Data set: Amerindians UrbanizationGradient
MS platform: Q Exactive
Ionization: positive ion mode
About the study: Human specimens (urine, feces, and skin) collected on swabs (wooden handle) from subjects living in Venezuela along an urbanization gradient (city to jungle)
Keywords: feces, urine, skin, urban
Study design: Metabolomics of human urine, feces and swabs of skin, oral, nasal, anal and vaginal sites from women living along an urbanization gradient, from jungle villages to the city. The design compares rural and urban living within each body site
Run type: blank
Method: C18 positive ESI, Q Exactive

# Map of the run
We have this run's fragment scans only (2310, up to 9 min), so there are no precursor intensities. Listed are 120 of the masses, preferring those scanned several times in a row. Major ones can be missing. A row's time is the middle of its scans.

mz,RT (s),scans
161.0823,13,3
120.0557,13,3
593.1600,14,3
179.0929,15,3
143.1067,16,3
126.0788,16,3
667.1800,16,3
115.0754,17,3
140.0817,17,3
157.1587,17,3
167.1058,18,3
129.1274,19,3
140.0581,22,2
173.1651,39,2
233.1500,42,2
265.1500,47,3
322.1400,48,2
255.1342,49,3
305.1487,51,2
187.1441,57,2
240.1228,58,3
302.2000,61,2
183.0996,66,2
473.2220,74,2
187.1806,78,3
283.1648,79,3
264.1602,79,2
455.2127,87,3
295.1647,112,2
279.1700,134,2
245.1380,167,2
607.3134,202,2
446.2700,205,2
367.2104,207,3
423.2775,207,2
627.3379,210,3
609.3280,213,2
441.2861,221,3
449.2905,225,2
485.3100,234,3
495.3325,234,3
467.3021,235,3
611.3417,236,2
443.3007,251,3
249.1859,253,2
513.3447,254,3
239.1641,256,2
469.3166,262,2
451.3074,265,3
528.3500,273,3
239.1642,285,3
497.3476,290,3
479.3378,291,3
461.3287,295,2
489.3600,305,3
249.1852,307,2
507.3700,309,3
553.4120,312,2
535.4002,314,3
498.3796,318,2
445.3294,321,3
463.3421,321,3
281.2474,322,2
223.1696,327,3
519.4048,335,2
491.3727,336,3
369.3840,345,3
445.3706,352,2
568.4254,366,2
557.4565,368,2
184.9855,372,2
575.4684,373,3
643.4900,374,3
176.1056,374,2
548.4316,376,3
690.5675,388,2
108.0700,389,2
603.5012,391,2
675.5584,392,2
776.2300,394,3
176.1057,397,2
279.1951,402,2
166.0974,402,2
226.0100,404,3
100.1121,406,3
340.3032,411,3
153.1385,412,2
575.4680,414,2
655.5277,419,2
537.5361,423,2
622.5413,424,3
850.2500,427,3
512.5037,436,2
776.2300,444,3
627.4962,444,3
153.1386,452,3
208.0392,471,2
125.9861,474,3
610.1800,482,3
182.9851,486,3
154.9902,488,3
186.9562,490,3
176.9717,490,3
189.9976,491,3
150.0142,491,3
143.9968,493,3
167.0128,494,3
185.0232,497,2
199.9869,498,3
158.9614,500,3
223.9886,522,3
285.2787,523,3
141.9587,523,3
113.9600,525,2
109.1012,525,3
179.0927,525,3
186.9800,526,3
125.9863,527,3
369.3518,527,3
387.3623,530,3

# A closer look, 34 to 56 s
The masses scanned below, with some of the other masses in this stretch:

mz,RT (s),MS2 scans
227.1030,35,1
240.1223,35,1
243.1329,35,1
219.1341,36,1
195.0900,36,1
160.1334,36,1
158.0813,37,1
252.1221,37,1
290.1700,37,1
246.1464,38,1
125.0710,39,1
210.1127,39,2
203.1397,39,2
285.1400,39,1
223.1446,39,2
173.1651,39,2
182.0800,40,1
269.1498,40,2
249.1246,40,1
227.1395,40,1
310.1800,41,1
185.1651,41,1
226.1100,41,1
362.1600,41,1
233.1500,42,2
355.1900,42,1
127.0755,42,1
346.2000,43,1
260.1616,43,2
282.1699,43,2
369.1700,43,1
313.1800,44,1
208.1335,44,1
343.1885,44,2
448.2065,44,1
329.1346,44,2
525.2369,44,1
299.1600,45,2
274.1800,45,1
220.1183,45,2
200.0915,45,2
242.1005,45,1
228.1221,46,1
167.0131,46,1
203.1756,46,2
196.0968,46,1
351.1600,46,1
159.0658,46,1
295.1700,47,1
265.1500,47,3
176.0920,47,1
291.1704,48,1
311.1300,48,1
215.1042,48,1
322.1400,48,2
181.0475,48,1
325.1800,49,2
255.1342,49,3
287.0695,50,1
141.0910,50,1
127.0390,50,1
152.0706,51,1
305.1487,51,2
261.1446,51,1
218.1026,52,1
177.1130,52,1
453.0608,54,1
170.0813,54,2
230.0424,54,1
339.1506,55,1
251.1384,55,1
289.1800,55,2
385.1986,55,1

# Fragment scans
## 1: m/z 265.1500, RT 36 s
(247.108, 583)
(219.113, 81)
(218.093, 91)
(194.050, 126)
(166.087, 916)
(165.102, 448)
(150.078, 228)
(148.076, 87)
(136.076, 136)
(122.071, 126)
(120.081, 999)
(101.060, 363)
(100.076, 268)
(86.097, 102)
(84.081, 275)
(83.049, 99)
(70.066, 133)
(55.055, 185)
Small ions: 120.081 C8H10N+, 86.097 C5H12N+, 84.081 C5H10N+, 70.066 C4H8N+, 55.055 C4H7+. No confident formula. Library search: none.

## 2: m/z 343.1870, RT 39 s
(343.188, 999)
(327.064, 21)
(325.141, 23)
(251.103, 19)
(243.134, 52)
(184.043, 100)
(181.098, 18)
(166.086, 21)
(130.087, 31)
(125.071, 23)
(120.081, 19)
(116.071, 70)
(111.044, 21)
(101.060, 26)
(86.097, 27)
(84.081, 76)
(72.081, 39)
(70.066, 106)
Small ions: 120.081 C8H10N+, 116.071 C5H10NO2+, 86.097 C5H12N+, 84.081 C5H10N+, 72.081 C4H10N+, 70.066 C4H8N+. No confident formula. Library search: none.

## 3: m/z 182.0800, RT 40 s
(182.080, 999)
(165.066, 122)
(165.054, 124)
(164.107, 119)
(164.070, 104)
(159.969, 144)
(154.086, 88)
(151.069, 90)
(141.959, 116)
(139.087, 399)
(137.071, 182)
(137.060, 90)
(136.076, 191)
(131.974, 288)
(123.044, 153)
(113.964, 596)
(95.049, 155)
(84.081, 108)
Likely formula C9H11NO3 ([M+H]+, ion C9H12NO3+).

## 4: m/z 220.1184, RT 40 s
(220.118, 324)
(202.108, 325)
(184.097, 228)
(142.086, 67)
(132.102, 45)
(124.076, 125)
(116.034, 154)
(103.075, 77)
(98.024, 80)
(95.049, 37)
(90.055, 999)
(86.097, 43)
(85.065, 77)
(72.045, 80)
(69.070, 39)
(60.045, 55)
[M+H]+, C9H17NO5, CC(C)(CO)C(O)C(=O)NCCC(=O)O, pantothenic acid [level 2].
Peak formulas, by exact mass:
  69.070 C5H9+ loss of C4H9NO5
  72.045 C3H6NO+ loss of C6H12O4
  85.065 C5H9O+ loss of C4H9NO4
  86.097 C5H12N+ loss of C4H6O5
  90.055 C3H8NO2+ loss of C6H10O3
  95.049 C6H7O+
  98.024 C4H4NO2+
  103.075 C5H11O2+ from *C(O)C(C)(C)CO
  116.034 C4H6NO3+ from *C(=O)NCCC(=O)O
  124.076 C7H10NO+
  142.086 C7H12NO2+ loss of C2H6O3
  184.097 C9H14NO3+ loss of 2 H2O
  202.108 C9H16NO4+ loss of H2O
  220.118 precursor

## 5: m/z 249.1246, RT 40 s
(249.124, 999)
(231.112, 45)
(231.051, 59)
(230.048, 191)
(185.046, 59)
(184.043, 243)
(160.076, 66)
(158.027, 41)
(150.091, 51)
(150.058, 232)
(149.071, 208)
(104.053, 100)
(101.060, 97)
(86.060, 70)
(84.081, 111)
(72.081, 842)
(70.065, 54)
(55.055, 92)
Ranked ion formulas (unconfirmed): C13H17N2O3+, score 0.63. The first would be C13H16N2O3 as [M+H]+. Assuming C13H17N2O3+: assigned ions: 231.112 C13H15N2O2+, 160.076 C10H10NO+, 150.091 C9H12NO+, 149.071 C8H9N2O+, 101.060 C5H9O2+, 86.060 C4H8NO+, 84.081 C5H10N+, 72.081 C4H10N+, 70.065 C4H8N+, 55.055 C4H7+. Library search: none.

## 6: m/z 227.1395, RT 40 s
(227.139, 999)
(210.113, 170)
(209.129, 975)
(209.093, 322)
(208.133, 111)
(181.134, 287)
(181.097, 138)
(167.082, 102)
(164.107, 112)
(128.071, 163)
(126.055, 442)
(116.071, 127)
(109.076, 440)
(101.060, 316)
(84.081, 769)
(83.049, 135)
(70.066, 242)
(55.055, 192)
Ion formula C11H19N2O3+; adduct and structure open. Confidence 0.94.
Peak formulas, by exact mass:
  55.055 C4H7+ loss of C7H12N2O3
  70.066 C4H8N+ loss of C7H11NO3
  83.049 C5H7O+ loss of C6H12N2O2
  84.081 C5H10N+ loss of C6H9NO3
  101.060 C5H9O2+ loss of C6H10N2O
  109.076 C6H9N2+ loss of C5H10O3
  116.071 C5H10NO2+ loss of C6H9NO
  126.055 C6H8NO2+ loss of C5H11NO
  128.071 C6H10NO2+ loss of C5H9NO
  164.107 C10H14NO+ loss of CH5NO2
  167.082 C8H11N2O2+ loss of C3H8O
  181.097 C9H13N2O2+ loss of C2H6O
  181.134 C10H17N2O+ loss of CH2O2
  209.129 C11H17N2O2+ loss of H2O
  210.113 C11H16NO3+ loss of NH3
  227.139 precursor

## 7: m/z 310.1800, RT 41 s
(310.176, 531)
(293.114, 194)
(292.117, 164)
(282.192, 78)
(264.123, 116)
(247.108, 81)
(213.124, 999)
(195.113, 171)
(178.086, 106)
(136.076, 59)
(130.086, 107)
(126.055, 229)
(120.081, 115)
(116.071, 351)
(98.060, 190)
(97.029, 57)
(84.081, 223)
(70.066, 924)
Ranked ion formulas (unconfirmed): C12H28N3O4S+, score 0.58. The first would be C12H27N3O4S as [M+H]+. Assuming C12H28N3O4S+: peaks explained: 213.124 C10H17N2O3+, 195.113 C10H15N2O2+, 136.076 C8H10NO+, 130.086 C6H12NO2+, 126.055 C6H8NO2+, 120.081 C8H10N+, 116.071 C5H10NO2+, 98.060 C5H8NO+, 97.029 C5H5O2+, 84.081 C5H10N+, 70.066 C4H8N+. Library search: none.

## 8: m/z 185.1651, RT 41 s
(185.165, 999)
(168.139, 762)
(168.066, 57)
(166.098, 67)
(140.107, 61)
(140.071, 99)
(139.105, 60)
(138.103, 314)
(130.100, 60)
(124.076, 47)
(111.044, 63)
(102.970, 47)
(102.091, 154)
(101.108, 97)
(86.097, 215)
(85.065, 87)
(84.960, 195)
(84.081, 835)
Ion formula C10H21N2O+; adduct and structure open. Confidence 0.98.
Peak formulas, by exact mass:
  84.081 C5H10N+ loss of C5H11NO
  85.065 C5H9O+ loss of C5H12N2
  86.097 C5H12N+ loss of C5H9NO
  101.108 C5H13N2+ loss of C5H8O
  102.091 C5H12NO+ loss of C5H9N
  168.139 C10H18NO+ loss of NH3
  185.165 precursor

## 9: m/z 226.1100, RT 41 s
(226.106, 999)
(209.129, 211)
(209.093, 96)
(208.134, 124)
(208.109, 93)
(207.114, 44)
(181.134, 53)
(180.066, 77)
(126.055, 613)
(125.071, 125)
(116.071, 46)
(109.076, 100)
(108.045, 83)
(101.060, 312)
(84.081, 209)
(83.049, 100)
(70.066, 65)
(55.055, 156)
Small ions: 109.076 C6H9N2+, 84.081 C5H10N+, 70.066 C4H8N+, 55.055 C4H7+. No confident formula. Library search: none.

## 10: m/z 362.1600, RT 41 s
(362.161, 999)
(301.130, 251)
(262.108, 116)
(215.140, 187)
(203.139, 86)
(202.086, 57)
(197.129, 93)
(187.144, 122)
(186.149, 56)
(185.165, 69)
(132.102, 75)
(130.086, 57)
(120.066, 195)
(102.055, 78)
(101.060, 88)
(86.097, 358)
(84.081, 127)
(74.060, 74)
Small ions: 120.066 C4H10NO3+, 102.055 C4H8NO2+, 86.097 C5H12N+, 84.081 C5H10N+, 74.060 C3H8NO+. No confident formula. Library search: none.

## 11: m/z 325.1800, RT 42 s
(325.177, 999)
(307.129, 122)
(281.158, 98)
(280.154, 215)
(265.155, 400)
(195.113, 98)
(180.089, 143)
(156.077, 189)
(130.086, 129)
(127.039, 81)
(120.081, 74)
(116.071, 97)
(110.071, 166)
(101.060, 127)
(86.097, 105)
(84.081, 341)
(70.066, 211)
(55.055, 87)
Small ions: 120.081 C8H10N+, 116.071 C5H10NO2+, 86.097 C5H12N+, 84.081 C5H10N+, 70.066 C4H8N+, 55.055 C4H7+. No confident formula. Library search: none.

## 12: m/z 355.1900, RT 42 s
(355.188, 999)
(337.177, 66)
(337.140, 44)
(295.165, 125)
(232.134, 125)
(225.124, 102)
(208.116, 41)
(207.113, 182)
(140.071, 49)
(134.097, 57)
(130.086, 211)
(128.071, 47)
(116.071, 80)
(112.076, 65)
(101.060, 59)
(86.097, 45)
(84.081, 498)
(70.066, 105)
Small ions: 134.097 C9H12N+, 116.071 C5H10NO2+, 86.097 C5H12N+, 84.081 C5H10N+, 70.066 C4H8N+. Ranked ion formulas (unconfirmed): C14H31N2O6S+, score 0.14. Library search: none.

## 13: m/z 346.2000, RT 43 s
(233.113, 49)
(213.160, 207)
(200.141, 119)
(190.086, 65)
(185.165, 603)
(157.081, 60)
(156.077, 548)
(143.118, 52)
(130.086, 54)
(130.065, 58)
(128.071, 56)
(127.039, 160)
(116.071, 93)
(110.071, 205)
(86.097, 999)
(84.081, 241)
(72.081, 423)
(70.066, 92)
Tentatively Leu-Val-Asp, CC(C)CC(N)C(=O)NC(C(=O)NC(CC(=O)O)C(=O)O)C(C)C or a related isomer (C15H27N3O6, [M+H]+). Confidence 0.50. Class: Polypeptides.
Peak formulas, by exact mass:
  70.066 C4H8N+
  72.081 C4H10N+
  84.081 C5H10N+
  86.097 C5H12N+
  110.071 C5H8N3+
  116.071 C5H10NO2+
  127.039 C6H7O3+
  128.071 C6H10NO2+
  130.065 C9H8N+
  130.086 C6H12NO2+
  143.118 C7H15N2O+
  156.077 C6H10N3O2+ loss of C9H18O4
  185.165 C10H21N2O+ loss of C5H7NO5
  190.086 C11H12NO2+
  213.160 C11H21N2O2+ loss of C4H7NO4
  233.113 C9H17N2O5+ loss of C6H11NO

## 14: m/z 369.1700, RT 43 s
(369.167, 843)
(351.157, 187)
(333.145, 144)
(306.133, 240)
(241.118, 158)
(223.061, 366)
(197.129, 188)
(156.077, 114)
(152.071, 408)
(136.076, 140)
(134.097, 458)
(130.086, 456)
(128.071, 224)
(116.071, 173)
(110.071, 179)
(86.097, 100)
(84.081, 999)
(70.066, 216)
Small ions: 134.097 C9H12N+, 116.071 C5H10NO2+, 86.097 C5H12N+, 84.081 C5H10N+, 70.066 C4H8N+. No confident formula. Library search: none.

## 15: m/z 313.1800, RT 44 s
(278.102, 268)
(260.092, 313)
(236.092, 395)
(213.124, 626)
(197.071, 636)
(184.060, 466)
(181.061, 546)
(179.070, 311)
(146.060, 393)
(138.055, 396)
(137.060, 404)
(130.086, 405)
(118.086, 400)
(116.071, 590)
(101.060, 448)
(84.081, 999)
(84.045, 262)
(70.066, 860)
Small ions: 118.086 C5H12NO2+, 84.081 C5H10N+, 84.045 C4H6NO+, 70.066 C4H8N+. No confident formula. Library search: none.

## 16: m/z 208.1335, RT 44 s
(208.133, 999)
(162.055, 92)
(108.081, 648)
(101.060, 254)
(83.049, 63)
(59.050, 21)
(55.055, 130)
Ion formula C12H18NO2+; adduct and structure open. Confidence 1.00.
Peak formulas, by exact mass:
  55.055 C4H7+ loss of C8H11NO2
  83.049 C5H7O+ loss of C7H11NO
  101.060 C5H9O2+ loss of C7H9N
  108.081 C7H10N+ loss of C5H8O2
  208.133 precursor

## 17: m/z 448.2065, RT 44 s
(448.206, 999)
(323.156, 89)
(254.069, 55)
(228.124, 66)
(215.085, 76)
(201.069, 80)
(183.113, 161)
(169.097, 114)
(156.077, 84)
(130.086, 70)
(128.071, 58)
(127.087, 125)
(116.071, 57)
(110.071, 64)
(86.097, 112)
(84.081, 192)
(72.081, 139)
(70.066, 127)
Ranked ion formulas (unconfirmed): C22H30N3O7+, score 0.61. The first would be C22H29N3O7 as [M+H]+. Assuming C22H30N3O7+: fragment formulas: 228.124 C11H18NO4+, 215.085 C17H11+, 201.069 C16H9+, 183.113 C9H15N2O2+, 169.097 C8H13N2O2+, 156.077 C6H10N3O2+, 130.086 C6H12NO2+, 128.071 C6H10NO2+, 127.087 C6H11N2O+, 116.071 C5H10NO2+, 110.071 C5H8N3+, 86.097 C5H12N+, 84.081 C5H10N+, 72.081 C4H10N+, 70.066 C4H8N+. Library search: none.

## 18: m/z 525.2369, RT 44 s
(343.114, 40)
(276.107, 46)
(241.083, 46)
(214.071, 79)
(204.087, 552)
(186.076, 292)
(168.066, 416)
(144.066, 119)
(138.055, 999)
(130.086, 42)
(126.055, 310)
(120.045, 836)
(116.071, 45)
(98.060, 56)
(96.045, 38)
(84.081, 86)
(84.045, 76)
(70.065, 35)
Small ions: 144.066 C6H10NO3+, 84.081 C5H10N+, 84.045 C4H6NO+. No confident formula. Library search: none.

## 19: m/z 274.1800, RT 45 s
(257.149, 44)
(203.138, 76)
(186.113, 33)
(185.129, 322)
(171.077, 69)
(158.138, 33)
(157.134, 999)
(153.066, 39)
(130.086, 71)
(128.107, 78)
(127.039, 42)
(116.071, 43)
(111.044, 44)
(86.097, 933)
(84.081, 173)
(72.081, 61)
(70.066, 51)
Small ions: 86.097 C5H12N+, 84.081 C5H10N+, 72.081 C4H10N+, 70.066 C4H8N+. No confident formula. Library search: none.

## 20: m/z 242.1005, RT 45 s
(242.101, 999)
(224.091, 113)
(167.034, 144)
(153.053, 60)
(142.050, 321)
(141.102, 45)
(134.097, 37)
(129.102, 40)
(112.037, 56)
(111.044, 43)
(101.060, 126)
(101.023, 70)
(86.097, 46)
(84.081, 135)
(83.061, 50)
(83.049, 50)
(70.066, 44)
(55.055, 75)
Elutes with scan 4, and the two masses fit one molecule, C9H17NO5, as [M+H]+ there and [M+Na]+ here. Likely pantothenic acid, CC(C)(CO)C(O)C(=O)NCCC(=O)O or a close isomer (C9H17NO5, [M+Na]+). A better scan would help confirm this. Confidence 0.72.
Peak formulas, by exact mass:
  55.055 C4H7+ loss of C5H10NNaO5
  70.066 C4H8N+ loss of C5H9NaO5
  83.049 C5H7O+ loss of C4H10NNaO4
  84.081 C5H10N+ loss of C4H7NaO5
  86.097 C5H12N+ loss of C4H5NaO5
  101.023 C4H5O3+ loss of C5H12NNaO2
  101.060 C5H9O2+ loss of C4H8NNaO3
  111.044 C6H7O2+
  112.037 C3H7NNaO2+ loss of C6H10O3
  142.050 C6H8NO3+
  153.053 C6H10NaO3+ loss of C3H7NO2
  224.091 C9H15NNaO4+ loss of H2O
  242.101 precursor
Chance of each structure for C9H17NO5 [M+Na]+:
  pantothenic acid, CC(C)(CO)C(O)C(=O)NCCC(=O)O (0.40)
  not listed (0.60)

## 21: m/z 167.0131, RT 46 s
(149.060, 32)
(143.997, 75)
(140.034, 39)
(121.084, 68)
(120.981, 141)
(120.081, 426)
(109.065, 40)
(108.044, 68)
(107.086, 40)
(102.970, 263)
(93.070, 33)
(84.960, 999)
Probably not a sample metabolite as such: calcium adduct ion, CaC5H7N2O2+. A better scan would help confirm this. Confidence 0.84.

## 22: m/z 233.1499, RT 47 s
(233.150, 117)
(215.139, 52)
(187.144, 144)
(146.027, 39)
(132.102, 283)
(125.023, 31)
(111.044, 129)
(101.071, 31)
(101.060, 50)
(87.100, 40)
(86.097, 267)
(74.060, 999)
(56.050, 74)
Likely formula C10H20N2O4 ([M+H]+, ion C10H21N2O4+). Confidence 0.97. Class: Carboxylic acids and derivatives.
Peak formulas, by exact mass:
  56.050 C3H6N+ loss of C7H15NO4
  74.060 C3H8NO+ loss of C7H13NO3
  86.097 C5H12N+ loss of C5H9NO4
  101.060 C5H9O2+ loss of C5H12N2O2
  111.044 C6H7O2+
  132.102 C6H14NO2+ loss of C4H7NO2
  187.144 C9H19N2O2+ loss of CH2O2
  215.139 C10H19N2O3+ loss of H2O
  233.150 precursor

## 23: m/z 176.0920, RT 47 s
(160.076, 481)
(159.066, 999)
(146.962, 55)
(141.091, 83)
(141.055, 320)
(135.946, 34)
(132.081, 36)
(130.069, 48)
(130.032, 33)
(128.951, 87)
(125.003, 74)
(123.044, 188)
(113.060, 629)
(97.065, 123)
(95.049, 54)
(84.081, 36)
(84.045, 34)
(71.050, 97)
Likely formula C7H10O4 ([M+NH4]+, ion C7H14NO4+). Confidence 0.87.
Peak formulas, by exact mass:
  71.050 C4H7O+ loss of C3H7NO3
  95.049 C6H7O+
  97.065 C6H9O+ loss of CH5NO3
  113.060 C6H9O2+ loss of CH5NO2
  123.044 C7H7O2+ loss of 2 H2O + NH3
  141.055 C7H9O3+ loss of H2O + NH3
  159.066 C7H11O4+ loss of NH3

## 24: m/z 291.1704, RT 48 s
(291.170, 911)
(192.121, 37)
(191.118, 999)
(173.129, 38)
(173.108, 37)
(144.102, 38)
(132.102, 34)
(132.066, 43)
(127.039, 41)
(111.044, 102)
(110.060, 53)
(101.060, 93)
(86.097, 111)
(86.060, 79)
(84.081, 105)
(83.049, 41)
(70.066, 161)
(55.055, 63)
Best ion formula, uncertain: C16H23N2O3+. Confidence 0.65.
Peak formulas, by exact mass:
  55.055 C4H7+
  70.066 C4H8N+
  83.049 C5H7O+
  84.081 C5H10N+
  86.060 C4H8NO+
  86.097 C5H12N+
  101.060 C5H9O2+ loss of C11H14N2O
  110.060 C6H8NO+ loss of C10H15NO2
  111.044 C6H7O2+ loss of C10H16N2O
  127.039 C6H7O3+ loss of C10H16N2
  132.066 C5H10NO3+ loss of C11H13N
  191.118 C11H15N2O+ loss of C5H8O2
  291.170 precursor

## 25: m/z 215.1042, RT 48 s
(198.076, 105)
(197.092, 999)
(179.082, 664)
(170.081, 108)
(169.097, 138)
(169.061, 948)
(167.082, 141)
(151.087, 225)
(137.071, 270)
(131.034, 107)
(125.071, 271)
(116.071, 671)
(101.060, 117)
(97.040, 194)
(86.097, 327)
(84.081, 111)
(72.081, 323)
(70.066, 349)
Likely formula C9H14N2O4 ([M+H]+, ion C9H15N2O4+). Confidence 0.89.
Peak formulas, by exact mass:
  70.066 C4H8N+ loss of C5H7NO4
  72.081 C4H10N+ loss of C5H5NO4
  84.081 C5H10N+ loss of C4H5NO4
  86.097 C5H12N+ loss of C4H3NO4
  97.040 C4H5N2O+ loss of C5H10O3
  101.060 C5H9O2+ loss of C4H6N2O2
  116.071 C5H10NO2+ loss of C4H5NO2
  125.071 C6H9N2O+ loss of C3H6O3
  131.034 C5H7O4+ loss of C4H8N2
  137.071 C7H9N2O+ loss of C2H6O3
  151.087 C8H11N2O+ loss of CH2O2 + H2O
  167.082 C8H11N2O2+ loss of CH4O2
  169.061 C7H9N2O3+ loss of C2H6O
  169.097 C8H13N2O2+ loss of CH2O2
  170.081 C8H12NO3+ loss of CH3NO
  179.082 C9H11N2O2+ loss of 2 H2O
  197.092 C9H13N2O3+ loss of H2O
  198.076 C9H12NO4+ loss of NH3
Chance of each structure for C9H14N2O4 [M+H]+:
  O=C(O)CCCC1OCC2NC(=O)NC21 (in silico) (0.09)
  O=C1NC(O)C=CN1C1CCC(CO)O1 (0.04)
  O=C(O)CCC1(C2CC2)NC(O)NC1=O (0.03)
  not listed (0.84)

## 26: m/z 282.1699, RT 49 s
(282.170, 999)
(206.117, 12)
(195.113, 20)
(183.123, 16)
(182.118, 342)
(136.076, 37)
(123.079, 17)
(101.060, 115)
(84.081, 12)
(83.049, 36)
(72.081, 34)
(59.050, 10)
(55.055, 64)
Best ion formula, uncertain: C15H24NO4+. This spectrum alone may not be enough to confirm it. Confidence 0.73.
Peak formulas, by exact mass:
  55.055 C4H7+
  83.049 C5H7O+ loss of C10H17NO3
  101.060 C5H9O2+ loss of C10H15NO2
  182.118 C10H16NO2+ loss of C5H8O2
  282.170 precursor

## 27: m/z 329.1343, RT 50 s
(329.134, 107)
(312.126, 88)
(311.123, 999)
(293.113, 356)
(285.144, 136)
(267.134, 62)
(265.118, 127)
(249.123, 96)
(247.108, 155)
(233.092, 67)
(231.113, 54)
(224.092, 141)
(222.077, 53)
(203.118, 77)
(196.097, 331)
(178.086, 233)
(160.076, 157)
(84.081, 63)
Likely formula C14H20N2O7 ([M+H]+, ion C14H21N2O7+). Confidence 0.96.
Peak formulas, by exact mass:
  84.081 C5H10N+
  160.076 C10H10NO+ loss of C4H11NO6
  178.086 C10H12NO2+ loss of C4H9NO5
  196.097 C10H14NO3+ loss of C4H7NO4
  203.118 C12H15N2O+ loss of C2H6O6
  222.077 C11H12NO4+ loss of C3H9NO3
  224.092 C11H14NO4+ loss of C3H7NO3
  231.113 C13H15N2O2+
  233.092 C12H13N2O3+
  247.108 C13H15N2O3+
  249.123 C13H17N2O3+ loss of CH4O4
  265.118 C13H17N2O4+ loss of CH2O2 + H2O
  267.134 C13H19N2O4+ loss of CH2O3
  285.144 C13H21N2O5+ loss of CO2
  293.113 C14H17N2O5+ loss of 2 H2O
  311.123 C14H19N2O6+ loss of H2O
  329.134 precursor

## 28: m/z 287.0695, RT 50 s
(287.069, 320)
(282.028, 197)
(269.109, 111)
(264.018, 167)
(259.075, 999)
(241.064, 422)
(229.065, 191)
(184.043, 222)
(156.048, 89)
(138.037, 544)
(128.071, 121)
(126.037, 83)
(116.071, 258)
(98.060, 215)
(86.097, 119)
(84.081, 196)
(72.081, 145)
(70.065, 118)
Likely formula C11H14N2O5S ([M+H]+, ion C11H15N2O5S+). Confidence 0.73.
Peak formulas, by exact mass:
  70.065 C4H8N+
  72.081 C4H10N+
  84.081 C5H10N+
  86.097 C5H12N+
  98.060 C5H8NO+ loss of C6H7NO4S
  116.071 C5H10NO2+ loss of C6H5NO3S
  126.037 C6H8NS+ loss of C5H7NO5
  128.071 C6H10NO2+ loss of C5H5NO3S
  138.037 C7H8NS+ loss of C4H7NO5
  156.048 C7H10NOS+ loss of C4H5NO4
  184.043 C8H10NO2S+ loss of C3H5NO3
  229.065 C9H13N2O3S+ loss of C2H2O2
  241.064 C10H13N2O3S+ loss of CH2O2
  259.075 C10H15N2O4S+ loss of CO
  287.069 precursor

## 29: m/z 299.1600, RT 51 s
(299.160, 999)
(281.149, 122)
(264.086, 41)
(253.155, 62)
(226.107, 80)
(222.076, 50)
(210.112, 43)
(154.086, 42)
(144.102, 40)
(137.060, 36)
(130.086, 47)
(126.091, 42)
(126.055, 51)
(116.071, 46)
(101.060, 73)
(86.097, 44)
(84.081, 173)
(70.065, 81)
Likely formula C14H22N2O5 ([M+H]+, ion C14H23N2O5+). Confidence 0.77.
Peak formulas, by exact mass:
  70.065 C4H8N+
  84.081 C5H10N+
  86.097 C5H12N+
  101.060 C5H9O2+ loss of C9H14N2O3
  116.071 C5H10NO2+ loss of C9H13NO3
  126.055 C6H8NO2+ loss of C8H15NO3
  126.091 C7H12NO+ loss of C7H11NO4
  130.086 C6H12NO2+ loss of C8H11NO3
  137.060 C8H9O2+ loss of C6H14N2O3
  144.102 C7H14NO2+ loss of C7H9NO3
  154.086 C8H12NO2+ loss of C6H11NO3
  210.112 C11H16NO3+ loss of C3H7NO2
  222.076 C11H12NO4+
  226.107 C11H16NO4+ loss of C3H7NO
  253.155 C13H21N2O3+ loss of CH2O2
  281.149 C14H21N2O4+ loss of H2O
  299.160 precursor

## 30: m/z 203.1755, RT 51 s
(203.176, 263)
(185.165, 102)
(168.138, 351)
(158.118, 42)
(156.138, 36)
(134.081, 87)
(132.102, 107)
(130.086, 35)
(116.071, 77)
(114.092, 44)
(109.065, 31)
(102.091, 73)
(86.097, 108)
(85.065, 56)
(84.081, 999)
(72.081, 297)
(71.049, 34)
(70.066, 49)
Ion formula C10H23N2O2+; adduct and structure open. Confidence 0.99.
Peak formulas, by exact mass:
  70.066 C4H8N+ loss of C6H15NO2
  72.081 C4H10N+ loss of C6H13NO2
  84.081 C5H10N+ loss of C5H13NO2
  85.065 C5H9O+ loss of C5H14N2O
  86.097 C5H12N+ loss of C5H11NO2
  102.091 C5H12NO+ loss of C5H11NO
  114.092 C6H12NO+ loss of C4H11NO
  116.071 C5H10NO2+ loss of C5H13N
  132.102 C6H14NO2+ loss of C4H9N
  158.118 C8H16NO2+ loss of C2H7N
  168.138 C10H18NO+ loss of H2O + NH3
  185.165 C10H21N2O+ loss of H2O
  203.176 precursor

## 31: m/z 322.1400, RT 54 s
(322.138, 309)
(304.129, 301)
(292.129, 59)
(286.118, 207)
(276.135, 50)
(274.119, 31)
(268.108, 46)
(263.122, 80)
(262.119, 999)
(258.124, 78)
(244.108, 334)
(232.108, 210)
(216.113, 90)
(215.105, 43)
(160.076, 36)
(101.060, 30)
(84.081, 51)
Likely formula C15H19N3O5 ([M+H]+, ion C15H20N3O5+). Confidence 0.93.
Peak formulas, by exact mass:
  84.081 C5H10N+
  216.113 C12H14N3O+ loss of C3H6O4
  232.108 C12H14N3O2+ loss of C3H6O3
  244.108 C13H14N3O2+ loss of C2H6O3
  258.124 C14H16N3O2+ loss of CH2O2 + H2O
  262.119 C13H16N3O3+ loss of C2H4O2
  268.108 C15H14N3O2+ loss of 3 H2O
  276.135 C14H18N3O3+ loss of CH2O2
  286.118 C15H16N3O3+ loss of 2 H2O
  292.129 C14H18N3O4+ loss of CH2O
  304.129 C15H18N3O4+ loss of H2O
  322.138 precursor

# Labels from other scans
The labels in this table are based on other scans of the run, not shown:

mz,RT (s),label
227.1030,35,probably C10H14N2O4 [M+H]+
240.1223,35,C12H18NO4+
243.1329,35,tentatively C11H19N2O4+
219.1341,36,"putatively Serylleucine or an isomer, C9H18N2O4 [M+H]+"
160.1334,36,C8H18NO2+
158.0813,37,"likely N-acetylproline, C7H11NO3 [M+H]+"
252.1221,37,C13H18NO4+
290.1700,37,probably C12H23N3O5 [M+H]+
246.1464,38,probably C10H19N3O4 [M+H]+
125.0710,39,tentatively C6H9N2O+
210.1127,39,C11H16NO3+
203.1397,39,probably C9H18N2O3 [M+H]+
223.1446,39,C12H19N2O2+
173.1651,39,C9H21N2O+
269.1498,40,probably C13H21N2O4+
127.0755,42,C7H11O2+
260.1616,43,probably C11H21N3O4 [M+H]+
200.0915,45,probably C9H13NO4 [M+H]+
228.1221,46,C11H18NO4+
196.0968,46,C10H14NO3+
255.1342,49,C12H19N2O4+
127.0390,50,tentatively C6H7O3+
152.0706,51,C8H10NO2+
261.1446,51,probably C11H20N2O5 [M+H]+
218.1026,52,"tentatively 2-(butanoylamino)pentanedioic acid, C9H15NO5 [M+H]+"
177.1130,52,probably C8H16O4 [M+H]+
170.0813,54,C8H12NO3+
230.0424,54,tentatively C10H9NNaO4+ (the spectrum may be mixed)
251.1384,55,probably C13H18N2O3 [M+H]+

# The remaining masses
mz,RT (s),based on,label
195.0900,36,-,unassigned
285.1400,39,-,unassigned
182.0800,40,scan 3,probably C9H11NO3 [M+H]+
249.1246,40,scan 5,unassigned
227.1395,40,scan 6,C11H19N2O3+
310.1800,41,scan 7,unassigned
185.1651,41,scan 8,C10H21N2O+
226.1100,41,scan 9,unassigned
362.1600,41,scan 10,unassigned
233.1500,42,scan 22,probably C10H20N2O4 [M+H]+
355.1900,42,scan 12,unassigned
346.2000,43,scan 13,"tentatively Leu-Val-Asp or an isomer, C15H27N3O6 [M+H]+"
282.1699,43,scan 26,tentatively C15H24NO4+
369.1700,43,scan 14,unassigned
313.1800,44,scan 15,unassigned
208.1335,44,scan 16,C12H18NO2+
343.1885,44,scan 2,unassigned
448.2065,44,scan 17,unassigned
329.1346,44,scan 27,probably C14H20N2O7 [M+H]+
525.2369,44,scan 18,unassigned
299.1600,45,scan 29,probably C14H22N2O5 [M+H]+
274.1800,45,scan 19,unassigned
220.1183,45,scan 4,"putatively pantothenic acid, C9H17NO5 [M+H]+"
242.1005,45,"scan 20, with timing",probably [M+Na]+ of the molecule that gives 220.1183 (putatively pantothenic acid)
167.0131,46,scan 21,probably a calcium adduct ion
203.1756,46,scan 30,C10H23N2O2+
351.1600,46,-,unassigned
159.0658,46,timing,probably [M+H]+ of the molecule that gives 176.0920 (C7H10O4)
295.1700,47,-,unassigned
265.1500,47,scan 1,unassigned
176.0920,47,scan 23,probably C7H10O4 [M+NH4]+
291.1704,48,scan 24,tentatively C16H23N2O3+
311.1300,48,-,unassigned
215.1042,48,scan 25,probably C9H14N2O4 [M+H]+
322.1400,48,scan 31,probably C15H19N3O5 [M+H]+
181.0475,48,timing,probably [M+Na]+ of the molecule that gives 176.0920 (C7H10O4)
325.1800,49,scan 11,unassigned
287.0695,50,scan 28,probably C11H14N2O5S [M+H]+
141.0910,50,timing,probably [M+H-2H2O]+ of the molecule that gives 177.1130 (C8H16O4)
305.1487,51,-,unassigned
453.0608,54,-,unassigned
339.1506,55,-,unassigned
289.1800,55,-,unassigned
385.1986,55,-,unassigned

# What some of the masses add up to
- At 45 s, 2 masses probably come from one molecule, putatively pantothenic acid (C9H17NO5): 220.1183 [M+H]+ and 242.1005 [M+Na]+.
- At 47 s, 3 masses probably come from one molecule, C7H10O4: 176.0920 [M+NH4]+, 159.0658 [M+H]+ and 181.0475 [M+Na]+.
- At 52 s, 2 masses probably come from one molecule, C8H16O4: 177.1130 [M+H]+ and 141.0910 [M+H-2H2O]+.